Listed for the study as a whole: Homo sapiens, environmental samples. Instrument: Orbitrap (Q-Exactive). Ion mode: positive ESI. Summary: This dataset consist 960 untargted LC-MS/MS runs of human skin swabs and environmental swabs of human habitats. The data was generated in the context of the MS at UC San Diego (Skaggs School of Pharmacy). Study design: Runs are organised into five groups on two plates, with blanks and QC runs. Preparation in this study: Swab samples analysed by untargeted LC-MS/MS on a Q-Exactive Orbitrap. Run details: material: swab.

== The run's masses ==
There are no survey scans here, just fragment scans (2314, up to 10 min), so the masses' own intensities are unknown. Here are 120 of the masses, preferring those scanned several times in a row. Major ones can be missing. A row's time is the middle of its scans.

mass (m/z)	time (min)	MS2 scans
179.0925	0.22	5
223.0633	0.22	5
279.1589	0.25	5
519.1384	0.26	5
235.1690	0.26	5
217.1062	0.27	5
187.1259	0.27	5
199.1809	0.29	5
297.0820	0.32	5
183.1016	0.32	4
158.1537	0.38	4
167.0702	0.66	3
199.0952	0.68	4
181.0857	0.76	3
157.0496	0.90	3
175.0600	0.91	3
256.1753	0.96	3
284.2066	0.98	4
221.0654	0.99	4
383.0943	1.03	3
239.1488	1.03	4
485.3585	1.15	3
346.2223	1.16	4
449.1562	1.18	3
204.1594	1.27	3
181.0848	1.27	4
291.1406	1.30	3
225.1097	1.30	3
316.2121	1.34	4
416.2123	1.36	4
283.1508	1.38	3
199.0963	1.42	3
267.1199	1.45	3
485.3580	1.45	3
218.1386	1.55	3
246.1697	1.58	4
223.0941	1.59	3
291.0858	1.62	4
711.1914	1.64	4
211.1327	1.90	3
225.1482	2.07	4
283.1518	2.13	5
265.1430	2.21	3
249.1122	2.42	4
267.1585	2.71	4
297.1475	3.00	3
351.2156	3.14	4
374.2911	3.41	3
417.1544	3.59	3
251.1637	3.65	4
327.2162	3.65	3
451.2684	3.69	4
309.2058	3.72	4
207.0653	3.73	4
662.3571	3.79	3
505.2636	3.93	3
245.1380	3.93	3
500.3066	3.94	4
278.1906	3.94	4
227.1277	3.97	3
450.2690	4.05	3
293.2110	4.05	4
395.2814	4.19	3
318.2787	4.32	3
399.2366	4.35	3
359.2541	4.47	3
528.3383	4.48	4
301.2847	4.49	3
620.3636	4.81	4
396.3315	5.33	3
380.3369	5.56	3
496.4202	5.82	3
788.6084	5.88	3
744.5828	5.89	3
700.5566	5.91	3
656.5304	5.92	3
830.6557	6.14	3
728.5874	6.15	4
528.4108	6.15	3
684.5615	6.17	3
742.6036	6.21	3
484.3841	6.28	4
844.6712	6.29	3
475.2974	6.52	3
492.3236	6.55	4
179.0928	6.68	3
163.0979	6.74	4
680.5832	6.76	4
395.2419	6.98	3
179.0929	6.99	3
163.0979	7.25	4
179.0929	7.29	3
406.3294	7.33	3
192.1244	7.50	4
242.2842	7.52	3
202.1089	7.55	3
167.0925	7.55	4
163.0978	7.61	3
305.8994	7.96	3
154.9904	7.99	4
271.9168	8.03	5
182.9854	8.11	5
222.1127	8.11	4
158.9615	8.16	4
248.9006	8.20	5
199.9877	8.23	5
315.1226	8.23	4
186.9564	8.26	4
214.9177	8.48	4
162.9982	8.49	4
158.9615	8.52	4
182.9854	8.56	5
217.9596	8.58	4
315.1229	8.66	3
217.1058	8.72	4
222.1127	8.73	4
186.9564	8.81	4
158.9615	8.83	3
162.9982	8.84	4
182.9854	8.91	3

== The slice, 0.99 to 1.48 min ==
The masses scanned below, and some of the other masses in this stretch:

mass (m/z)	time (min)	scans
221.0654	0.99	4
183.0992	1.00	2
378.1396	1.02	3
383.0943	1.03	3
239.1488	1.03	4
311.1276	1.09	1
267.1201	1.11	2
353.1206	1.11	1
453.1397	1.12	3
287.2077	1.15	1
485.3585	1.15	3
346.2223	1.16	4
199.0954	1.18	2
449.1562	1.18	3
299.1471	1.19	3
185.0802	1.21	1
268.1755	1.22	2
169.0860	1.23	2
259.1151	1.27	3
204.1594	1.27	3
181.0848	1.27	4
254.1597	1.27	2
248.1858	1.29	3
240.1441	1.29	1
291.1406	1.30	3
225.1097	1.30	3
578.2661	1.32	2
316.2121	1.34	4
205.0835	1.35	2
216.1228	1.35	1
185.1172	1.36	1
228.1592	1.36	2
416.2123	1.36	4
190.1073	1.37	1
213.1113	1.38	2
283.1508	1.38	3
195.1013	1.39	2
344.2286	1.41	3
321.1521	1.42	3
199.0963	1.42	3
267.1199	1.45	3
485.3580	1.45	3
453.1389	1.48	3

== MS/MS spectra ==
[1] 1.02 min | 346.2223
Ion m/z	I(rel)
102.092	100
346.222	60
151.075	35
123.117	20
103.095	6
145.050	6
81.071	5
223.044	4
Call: C17H32NO6+; most likely C17H31NO6 as [M+H]+. No structure assigned. This scan alone may not settle the call.
Peak assignments:
  m/z 346.222 precursor
  m/z 151.075 C9H11O2+
  m/z 145.050 C6H9O4+
  m/z 123.117 C9H15+
  m/z 102.092 C5H12NO+
  m/z 81.071 C6H9+
Candidates for C17H31NO6 [M+H]+, with the chance of each:
  15% CC1(C)CC(O)CC(C)(C)N1CCOC(=O)CCC(=O)OCCO (in silico)
  4% COC(=O)CC(OCCN1C(C)(C)CC(O)CC1(C)C)C(=O)OC
  81% not listed

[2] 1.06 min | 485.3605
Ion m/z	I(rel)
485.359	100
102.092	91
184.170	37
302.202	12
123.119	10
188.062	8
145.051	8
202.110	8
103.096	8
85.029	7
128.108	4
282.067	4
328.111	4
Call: Best ion formula, uncertain: C26H49N2O6+. This scan alone may not settle the call.
Peak assignments:
  m/z 485.359 precursor
  m/z 184.170 C11H22NO+
  m/z 128.108 C7H14NO+
  m/z 102.092 C5H12NO+
  m/z 85.029 C4H5O2+
Candidates for C26H48N2O6 [M+H]+, with the chance of each:
  14% CC1(C)CC(OC(=O)CCC(=O)OC2CC(C)(C)N(CCO)C(C)(C)C2)CC(C)(C)N1CCO
  3% CC(O)N1C(C)(C)CC(OC(=O)CCC(=O)OC2CC(C)(C)N(C(C)O)C(C)(C)C2)CC1(C)C
  83% not listed

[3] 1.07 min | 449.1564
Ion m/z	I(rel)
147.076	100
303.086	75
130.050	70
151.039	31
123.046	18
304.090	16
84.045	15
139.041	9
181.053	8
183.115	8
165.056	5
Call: C21H25N2O9+; most likely C21H24N2O9 as [M+H]+. No structure assigned.
Peak assignments:
  m/z 303.086 C16H15O6+
  m/z 151.039 C8H7O3+
  m/z 147.076 C5H11N2O3+
  m/z 130.050 C5H8NO3+
  m/z 84.045 C4H6NO+
Candidates for C21H24N2O9 [M+H]+, with the chance of each:
  15% NC(=O)CCC(NCc1c(O)cc(O)c2c1OC(c1ccc(O)c(O)c1)C(O)C2)C(=O)O (in silico)
  85% not listed

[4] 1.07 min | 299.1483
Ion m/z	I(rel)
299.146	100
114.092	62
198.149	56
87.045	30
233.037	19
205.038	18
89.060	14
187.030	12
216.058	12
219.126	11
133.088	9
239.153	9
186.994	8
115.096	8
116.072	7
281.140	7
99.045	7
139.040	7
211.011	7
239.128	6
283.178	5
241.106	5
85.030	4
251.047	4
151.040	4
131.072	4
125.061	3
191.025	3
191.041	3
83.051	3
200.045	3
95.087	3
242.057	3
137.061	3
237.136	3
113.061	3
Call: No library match. No confident formula. Low-mass fragments fit 114.092 C6H12NO+, 89.060 C4H9O2+, 87.045 C4H7O2+.

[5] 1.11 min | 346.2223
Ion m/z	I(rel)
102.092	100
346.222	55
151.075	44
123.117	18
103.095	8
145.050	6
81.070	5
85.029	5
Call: Composition C17H32NO6+; not identified further. This scan alone may not settle the call.
Peak assignments:
  m/z 346.222 precursor
  m/z 151.075 C9H11O2+
  m/z 145.050 C6H9O4+
  m/z 123.117 C9H15+
  m/z 102.092 C5H12NO+
  m/z 85.029 C4H5O2+
  m/z 81.070 C6H9+

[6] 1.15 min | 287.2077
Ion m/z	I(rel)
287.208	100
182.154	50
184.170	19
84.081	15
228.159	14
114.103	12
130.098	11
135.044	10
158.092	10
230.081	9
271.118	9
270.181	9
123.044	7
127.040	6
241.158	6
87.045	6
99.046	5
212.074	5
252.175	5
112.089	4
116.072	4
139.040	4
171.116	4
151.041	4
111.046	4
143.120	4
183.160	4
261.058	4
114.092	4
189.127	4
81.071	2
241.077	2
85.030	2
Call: Best ion formula, uncertain: C13H27N4O3+.
Peak assignments:
  m/z 287.208 precursor
  m/z 270.181 C13H24N3O3+ loss of NH3
  m/z 228.159 C12H22NO3+ loss of CH5N3
  m/z 184.170 C11H22NO+
  m/z 183.160 C9H19N4+
  m/z 182.154 C11H20NO+
  m/z 158.092 C6H12N3O2+
  m/z 135.044 C8H7O2+
  m/z 130.098 C5H12N3O+
  m/z 123.044 C7H7O2+
  m/z 114.103 C5H12N3+
  m/z 114.092 C6H12NO+
  m/z 84.081 C5H10N+

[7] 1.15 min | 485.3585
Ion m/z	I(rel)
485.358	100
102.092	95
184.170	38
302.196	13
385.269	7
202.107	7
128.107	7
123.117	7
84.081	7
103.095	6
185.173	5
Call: C26H49N2O6+; most likely C26H48N2O6 as [M+H]+. No structure assigned. Likely class: Piperidines.
Peak assignments:
  m/z 485.358 precursor
  m/z 385.269 C20H37N2O5+
  m/z 302.196 C15H28NO5+
  m/z 202.107 C9H16NO4+
  m/z 184.170 C11H22NO+
  m/z 128.107 C7H14NO+
  m/z 123.117 C9H15+
  m/z 102.092 C5H12NO+
  m/z 84.081 C5H10N+
Candidates for C26H48N2O6 [M+H]+, with the chance of each:
  49% CC1(C)CC(OC(=O)CCC(=O)OC2CC(C)(C)N(CCO)C(C)(C)C2)CC(C)(C)N1CCO
  5% CCON1C(C)(C)CC(OC(=O)CCC(=O)OC2CC(C)(C)N(OCC)C(C)(C)C2)CC1(C)C
  46% not listed

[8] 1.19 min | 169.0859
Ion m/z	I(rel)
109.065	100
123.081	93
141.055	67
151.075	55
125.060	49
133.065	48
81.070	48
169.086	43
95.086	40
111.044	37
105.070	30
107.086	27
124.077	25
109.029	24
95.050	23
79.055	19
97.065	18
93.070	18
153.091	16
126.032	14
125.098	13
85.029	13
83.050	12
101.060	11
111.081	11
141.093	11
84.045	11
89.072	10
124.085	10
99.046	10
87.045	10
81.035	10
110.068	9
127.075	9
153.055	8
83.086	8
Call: Composition C9H13O3+; not identified further.
Peak assignments:
  m/z 169.086 precursor
  m/z 153.055 C8H9O3+ loss of CH4
  m/z 151.075 C9H11O2+ loss of H2O
  m/z 141.055 C7H9O3+ loss of C2H4
  m/z 133.065 C9H9O+ loss of 2 H2O
  m/z 127.075 C7H11O2+ loss of C2H2O
  m/z 126.032 C6H6O3+•
  m/z 125.060 C7H9O2+ loss of C2H4O
  m/z 123.081 C8H11O+ loss of CH2O2
  m/z 111.081 C7H11O+ loss of C2H2O2
  m/z 111.044 C6H7O2+ loss of C3H6O
  m/z 109.065 C7H9O+ loss of C2H4O2
  m/z 109.029 C6H5O2+ loss of C3H8O
  m/z 107.086 C8H11+ loss of CH2O3
  m/z 105.070 C8H9+ loss of CH2O2 + H2O
  m/z 101.060 C5H9O2+ loss of C4H4O
  m/z 97.065 C6H9O+ loss of C3H4O2
  m/z 95.086 C7H11+ loss of C2H2O3
  m/z 95.050 C6H7O+ loss of C3H6O2
  m/z 93.070 C7H9+ loss of C2H4O3
  m/z 87.045 C4H7O2+ loss of C5H6O
  m/z 85.029 C4H5O2+ loss of C5H8O
  m/z 83.086 C6H11+ loss of C3H2O3
  m/z 83.050 C5H7O+ loss of C4H6O2
  m/z 81.070 C6H9+ loss of C3H4O3
  m/z 79.055 C6H7+ loss of C3H6O3

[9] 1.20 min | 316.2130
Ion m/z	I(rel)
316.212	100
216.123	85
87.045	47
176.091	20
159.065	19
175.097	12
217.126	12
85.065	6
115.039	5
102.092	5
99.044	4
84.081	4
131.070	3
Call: C16H30NO5+; most likely C16H29NO5 as [M+H]+. No structure assigned.
Peak assignments:
  m/z 316.212 precursor
  m/z 216.123 C10H18NO4+
  m/z 176.091 C7H14NO4+
  m/z 175.097 C8H15O4+
  m/z 159.065 C7H11O4+
  m/z 131.070 C6H11O3+
  m/z 115.039 C5H7O3+
  m/z 102.092 C5H12NO+
  m/z 99.044 C5H7O2+
  m/z 87.045 C4H7O2+
  m/z 85.065 C5H9O+
  m/z 84.081 C5H10N+
Candidates for C16H29NO5 [M+H]+, with the chance of each:
  49% COC(=O)CCC(=O)OCCN1C(C)(C)CC(O)CC1(C)C
  6% C=C(CC(=O)OC)OOCCN1C(C)(C)CC(O)CC1(C)C
  3% COC(=O)CCC(=O)OCCN1C(C)(C)CCC(O)C1(C)C
  42% not listed

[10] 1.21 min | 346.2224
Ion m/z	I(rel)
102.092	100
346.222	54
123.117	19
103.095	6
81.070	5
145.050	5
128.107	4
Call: Composition C17H32NO6+; not identified further.
Peak assignments:
  m/z 346.222 precursor
  m/z 145.050 C6H9O4+
  m/z 128.107 C7H14NO+
  m/z 123.117 C9H15+
  m/z 102.092 C5H12NO+
  m/z 81.070 C6H9+

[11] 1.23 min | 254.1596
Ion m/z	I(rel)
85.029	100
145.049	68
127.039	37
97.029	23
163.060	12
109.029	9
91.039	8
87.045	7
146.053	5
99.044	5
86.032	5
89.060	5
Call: C10H24NO6+; most likely C10H20O6 as [M+NH4]+. No structure assigned.
Peak assignments:
  m/z 127.039 C6H7O3+
  m/z 109.029 C6H5O2+
  m/z 99.044 C5H7O2+
  m/z 97.029 C5H5O2+
  m/z 91.039 C3H7O3+
  m/z 89.060 C4H9O2+
  m/z 87.045 C4H7O2+
  m/z 85.029 C4H5O2+
Candidates for C10H20O6 [M+NH4]+, with the chance of each:
  29% Butyl-a-glucopyranoside, CCCCOC1OC(CO)C(O)C(O)C1O
  9% 2-butan-2-yloxy-6-(hydroxymethyl)oxane-3,4,5-triol, CCC(C)OC1OC(CO)C(O)C(O)C1O
  7% 2-(hydroxymethyl)-6-(2-methylpropoxy)oxane-3,4,5-triol, CC(C)COC1OC(CO)C(O)C(O)C1O
  3% n-butyl-beta-d-fructopyranoside, CCCCOC1(CO)OCC(O)C(O)C1O
  52% not listed

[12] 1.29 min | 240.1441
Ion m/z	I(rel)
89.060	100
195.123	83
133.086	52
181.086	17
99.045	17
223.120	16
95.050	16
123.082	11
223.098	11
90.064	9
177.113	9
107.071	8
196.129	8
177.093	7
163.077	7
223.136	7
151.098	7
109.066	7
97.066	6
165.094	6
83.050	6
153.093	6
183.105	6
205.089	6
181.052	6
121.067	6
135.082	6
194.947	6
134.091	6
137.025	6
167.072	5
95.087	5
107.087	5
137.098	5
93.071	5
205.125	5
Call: Composition C9H22NO6+; not identified further. Another ion of the same compound would help confirm this.
Peak assignments:
  m/z 195.123 C8H19O5+ loss of CH3NO
  m/z 177.113 C8H17O4+ loss of CH5NO2
  m/z 107.071 C4H11O3+
  m/z 99.045 C5H7O2+
  m/z 95.050 C6H7O+
  m/z 89.060 C4H9O2+

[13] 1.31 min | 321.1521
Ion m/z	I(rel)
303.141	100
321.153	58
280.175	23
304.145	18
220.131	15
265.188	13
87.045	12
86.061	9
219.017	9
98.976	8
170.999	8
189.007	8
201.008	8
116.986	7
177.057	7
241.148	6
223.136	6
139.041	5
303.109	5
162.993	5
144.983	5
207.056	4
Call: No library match. No confident formula. Mass differences fit H2O to 303.141. Low-mass fragments fit 87.045 C4H7O2+, 86.061 C4H8NO+.

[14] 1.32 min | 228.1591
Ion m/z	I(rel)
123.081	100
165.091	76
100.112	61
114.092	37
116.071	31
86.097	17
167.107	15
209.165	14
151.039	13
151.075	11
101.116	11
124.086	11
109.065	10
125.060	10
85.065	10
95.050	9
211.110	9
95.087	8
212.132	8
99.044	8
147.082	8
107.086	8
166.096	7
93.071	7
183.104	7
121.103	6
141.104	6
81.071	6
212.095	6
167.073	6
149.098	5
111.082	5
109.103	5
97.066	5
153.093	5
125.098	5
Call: Composition C12H22NO3+; not identified further.
Peak assignments:
  m/z 167.107 C10H15O2+ loss of C2H7NO
  m/z 165.091 C10H13O2+
  m/z 151.075 C9H11O2+
  m/z 125.060 C7H9O2+
  m/z 123.081 C8H11O+
  m/z 109.065 C7H9O+
  m/z 107.086 C8H11+
  m/z 99.044 C5H7O2+
  m/z 85.065 C5H9O+

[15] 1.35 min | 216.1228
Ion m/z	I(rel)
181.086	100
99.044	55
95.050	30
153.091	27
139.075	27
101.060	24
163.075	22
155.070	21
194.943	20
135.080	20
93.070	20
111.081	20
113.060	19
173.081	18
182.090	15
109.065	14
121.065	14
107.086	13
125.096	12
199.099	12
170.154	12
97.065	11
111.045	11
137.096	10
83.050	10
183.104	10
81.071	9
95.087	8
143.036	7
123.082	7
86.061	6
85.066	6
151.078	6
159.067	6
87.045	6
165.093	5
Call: Composition C10H18NO4+; not identified further.
Peak assignments:
  m/z 181.086 C10H13O3+ loss of H2O + NH3
  m/z 173.081 C8H13O4+ loss of C2H5N
  m/z 163.075 C10H11O2+ loss of 2 H2O + NH3
  m/z 155.070 C8H11O3+ loss of C2H7NO
  m/z 153.091 C9H13O2+ loss of CH5NO2
  m/z 139.075 C8H11O2+ loss of C2H7NO2
  m/z 137.096 C9H13O+ loss of CH5NO3
  m/z 135.080 C9H11O+
  m/z 125.096 C8H13O+ loss of C2H5NO3
  m/z 121.065 C8H9O+
  m/z 113.060 C6H9O2+
  m/z 111.081 C7H11O+
  m/z 111.045 C6H7O2+
  m/z 109.065 C7H9O+
  m/z 107.086 C8H11+
  m/z 101.060 C5H9O2+
  m/z 99.044 C5H7O2+
  m/z 97.065 C6H9O+
  m/z 95.050 C6H7O+
  m/z 93.070 C7H9+
  m/z 83.050 C5H7O+

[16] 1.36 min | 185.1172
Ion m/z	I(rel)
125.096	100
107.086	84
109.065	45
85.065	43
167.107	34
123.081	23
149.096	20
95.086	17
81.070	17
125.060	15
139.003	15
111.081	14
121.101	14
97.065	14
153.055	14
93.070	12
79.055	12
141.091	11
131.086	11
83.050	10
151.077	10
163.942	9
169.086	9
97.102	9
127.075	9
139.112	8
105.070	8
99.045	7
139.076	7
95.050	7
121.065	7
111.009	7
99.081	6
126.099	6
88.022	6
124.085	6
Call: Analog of 6-[(2Z)-pent-2-en-1-yl]oxan-2-one (CCC=CCC1CCCC(=O)O1); mass difference +15.9949, +O. So [M+H]+ of C10H16O3. Treat the relationship as a lead only.
Peak assignments:
  m/z 167.107 C10H15O2+ loss of H2O
  m/z 149.096 C10H13O+ loss of 2 H2O
  m/z 141.091 C8H13O2+ loss of C2H4O
  m/z 139.112 C9H15O+ loss of CH2O2
  m/z 139.076 C8H11O2+ loss of C2H6O
  m/z 127.075 C7H11O2+ loss of C3H6O
  m/z 125.096 C8H13O+ loss of C2H4O2
  m/z 125.060 C7H9O2+ loss of C3H8O
  m/z 123.081 C8H11O+ loss of C2H6O2
  m/z 121.065 C8H9O+
  m/z 111.081 C7H11O+ loss of C3H6O2
  m/z 109.065 C7H9O+ loss of C3H8O2
  m/z 107.086 C8H11+ loss of C2H6O3
  m/z 105.070 C8H9+
  m/z 99.081 C6H11O+ loss of C4H6O2
  m/z 99.045 C5H7O2+ loss of C5H10O
  m/z 97.102 C7H13+ loss of C3H4O3
  m/z 97.065 C6H9O+ loss of C4H8O2
  m/z 95.086 C7H11+ loss of C3H6O3
  m/z 95.050 C6H7O+ loss of C4H10O2
  m/z 93.070 C7H9+ loss of C3H8O3
  m/z 85.065 C5H9O+
  m/z 83.050 C5H7O+
  m/z 81.070 C6H9+
  m/z 79.055 C6H7+

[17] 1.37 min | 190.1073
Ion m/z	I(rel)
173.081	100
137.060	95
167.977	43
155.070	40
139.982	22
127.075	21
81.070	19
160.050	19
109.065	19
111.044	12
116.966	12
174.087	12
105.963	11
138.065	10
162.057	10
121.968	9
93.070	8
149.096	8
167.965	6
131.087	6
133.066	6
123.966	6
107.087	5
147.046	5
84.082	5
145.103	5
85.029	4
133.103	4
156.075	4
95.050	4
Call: C8H16NO4+; most likely C8H12O4 as [M+NH4]+. No structure assigned.
Peak assignments:
  m/z 173.081 C8H13O4+ loss of NH3
  m/z 155.070 C8H11O3+ loss of H2O + NH3
  m/z 137.060 C8H9O2+ loss of 2 H2O + NH3
  m/z 127.075 C7H11O2+ loss of CH5NO2
  m/z 111.044 C6H7O2+
  m/z 109.065 C7H9O+
  m/z 93.070 C7H9+
  m/z 85.029 C4H5O2+
  m/z 81.070 C6H9+

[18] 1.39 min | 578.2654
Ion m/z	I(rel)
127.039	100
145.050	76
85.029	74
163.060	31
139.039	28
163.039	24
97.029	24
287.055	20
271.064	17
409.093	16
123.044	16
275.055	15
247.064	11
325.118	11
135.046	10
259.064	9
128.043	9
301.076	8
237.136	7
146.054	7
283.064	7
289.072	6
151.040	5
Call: C22H44NO16+; most likely C22H40O16 as [M+NH4]+. No structure assigned.
Peak assignments:
  m/z 301.076 C9H17O11+
  m/z 289.072 C15H13O6+
  m/z 287.055 C15H11O6+
  m/z 275.055 C14H11O6+
  m/z 247.064 C16H9NO2+•
  m/z 163.060 C6H11O5+
  m/z 163.039 C9H7O3+
  m/z 151.040 C8H7O3+
  m/z 145.050 C6H9O4+
  m/z 139.039 C7H7O3+
  m/z 127.039 C6H7O3+
  m/z 123.044 C7H7O2+
  m/z 97.029 C5H5O2+
  m/z 85.029 C4H5O2+

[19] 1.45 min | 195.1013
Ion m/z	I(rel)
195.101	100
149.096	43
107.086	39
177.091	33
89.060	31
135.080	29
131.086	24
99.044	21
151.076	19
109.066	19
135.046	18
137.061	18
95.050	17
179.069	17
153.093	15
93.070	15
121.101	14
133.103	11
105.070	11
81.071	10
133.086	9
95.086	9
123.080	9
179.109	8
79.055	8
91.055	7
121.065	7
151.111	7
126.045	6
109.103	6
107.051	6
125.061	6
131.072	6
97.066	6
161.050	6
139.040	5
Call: Composition C11H15O3+; not identified further.
Peak assignments:
  m/z 195.101 precursor
  m/z 177.091 C11H13O2+ loss of H2O
  m/z 151.111 C10H15O+ loss of CO2
  m/z 151.076 C9H11O2+ loss of C2H4O
  m/z 149.096 C10H13O+ loss of CH2O2
  m/z 135.080 C9H11O+ loss of C2H4O2
  m/z 131.086 C10H11+ loss of CH2O2 + H2O
  m/z 123.080 C8H11O+ loss of C3H4O2
  m/z 121.101 C9H13+ loss of C2H2O3
  m/z 121.065 C8H9O+ loss of C3H6O2
  m/z 107.086 C8H11+ loss of C3H4O3
  m/z 105.070 C8H9+ loss of C3H6O3
  m/z 99.044 C5H7O2+ loss of C6H8O
  m/z 95.086 C7H11+
  m/z 95.050 C6H7O+
  m/z 93.070 C7H9+
  m/z 91.055 C7H7+
  m/z 81.071 C6H9+
  m/z 79.055 C6H7+

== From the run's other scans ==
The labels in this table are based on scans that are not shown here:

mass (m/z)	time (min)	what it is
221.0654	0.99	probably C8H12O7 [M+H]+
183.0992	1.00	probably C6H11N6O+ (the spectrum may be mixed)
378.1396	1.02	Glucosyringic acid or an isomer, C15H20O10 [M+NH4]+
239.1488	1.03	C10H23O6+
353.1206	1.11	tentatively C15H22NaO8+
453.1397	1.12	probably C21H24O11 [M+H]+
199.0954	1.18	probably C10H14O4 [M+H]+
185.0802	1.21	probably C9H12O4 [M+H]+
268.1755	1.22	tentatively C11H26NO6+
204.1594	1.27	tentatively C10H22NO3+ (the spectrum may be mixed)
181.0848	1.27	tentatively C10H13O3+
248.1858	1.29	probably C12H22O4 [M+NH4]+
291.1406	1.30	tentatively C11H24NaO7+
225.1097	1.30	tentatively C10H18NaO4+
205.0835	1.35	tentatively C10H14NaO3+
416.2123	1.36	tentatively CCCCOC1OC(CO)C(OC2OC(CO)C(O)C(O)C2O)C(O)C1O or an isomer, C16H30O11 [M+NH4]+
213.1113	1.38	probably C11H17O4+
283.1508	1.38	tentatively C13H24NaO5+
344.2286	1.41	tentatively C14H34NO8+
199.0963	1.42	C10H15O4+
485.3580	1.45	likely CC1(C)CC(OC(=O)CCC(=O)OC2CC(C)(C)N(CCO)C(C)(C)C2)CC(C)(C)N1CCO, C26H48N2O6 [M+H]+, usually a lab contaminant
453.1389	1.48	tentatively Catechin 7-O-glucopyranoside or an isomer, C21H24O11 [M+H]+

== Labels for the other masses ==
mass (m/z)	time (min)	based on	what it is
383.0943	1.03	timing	probably [M+Na]+ of the molecule that gives 378.1396 (Glucosyringic acid or an isomer)
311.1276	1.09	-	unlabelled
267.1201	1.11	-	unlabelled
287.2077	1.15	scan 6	tentatively C13H27N4O3+
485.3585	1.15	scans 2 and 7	probably C26H48N2O6 [M+H]+
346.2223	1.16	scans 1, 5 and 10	probably C17H31NO6 [M+H]+
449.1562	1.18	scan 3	probably C21H24N2O9 [M+H]+
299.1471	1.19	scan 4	unlabelled
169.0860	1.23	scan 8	C9H13O3+
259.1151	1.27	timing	probably [M+Na]+ of the molecule that gives 254.1597 (C10H20O6)
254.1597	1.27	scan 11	probably C10H20O6 [M+NH4]+
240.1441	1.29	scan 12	probably C9H22NO6+
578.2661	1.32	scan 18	probably C22H40O16 [M+NH4]+
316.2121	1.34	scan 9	probably C16H29NO5 [M+H]+
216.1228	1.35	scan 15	C10H18NO4+
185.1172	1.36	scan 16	probably C10H16O3 [M+H]+
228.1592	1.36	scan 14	C12H22NO3+
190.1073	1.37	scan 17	probably C8H12O4 [M+NH4]+
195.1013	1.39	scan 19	C11H15O3+
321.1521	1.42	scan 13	unlabelled
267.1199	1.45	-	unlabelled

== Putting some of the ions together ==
- At 1.02 min, 2 masses probably come from one molecule, Glucosyringic acid or an isomer (C15H20O10): 378.1396 [M+NH4]+ and 383.0943 [M+Na]+.
- At 1.27 min, 2 masses probably come from one molecule, C10H20O6: 254.1597 [M+NH4]+ and 259.1151 [M+Na]+.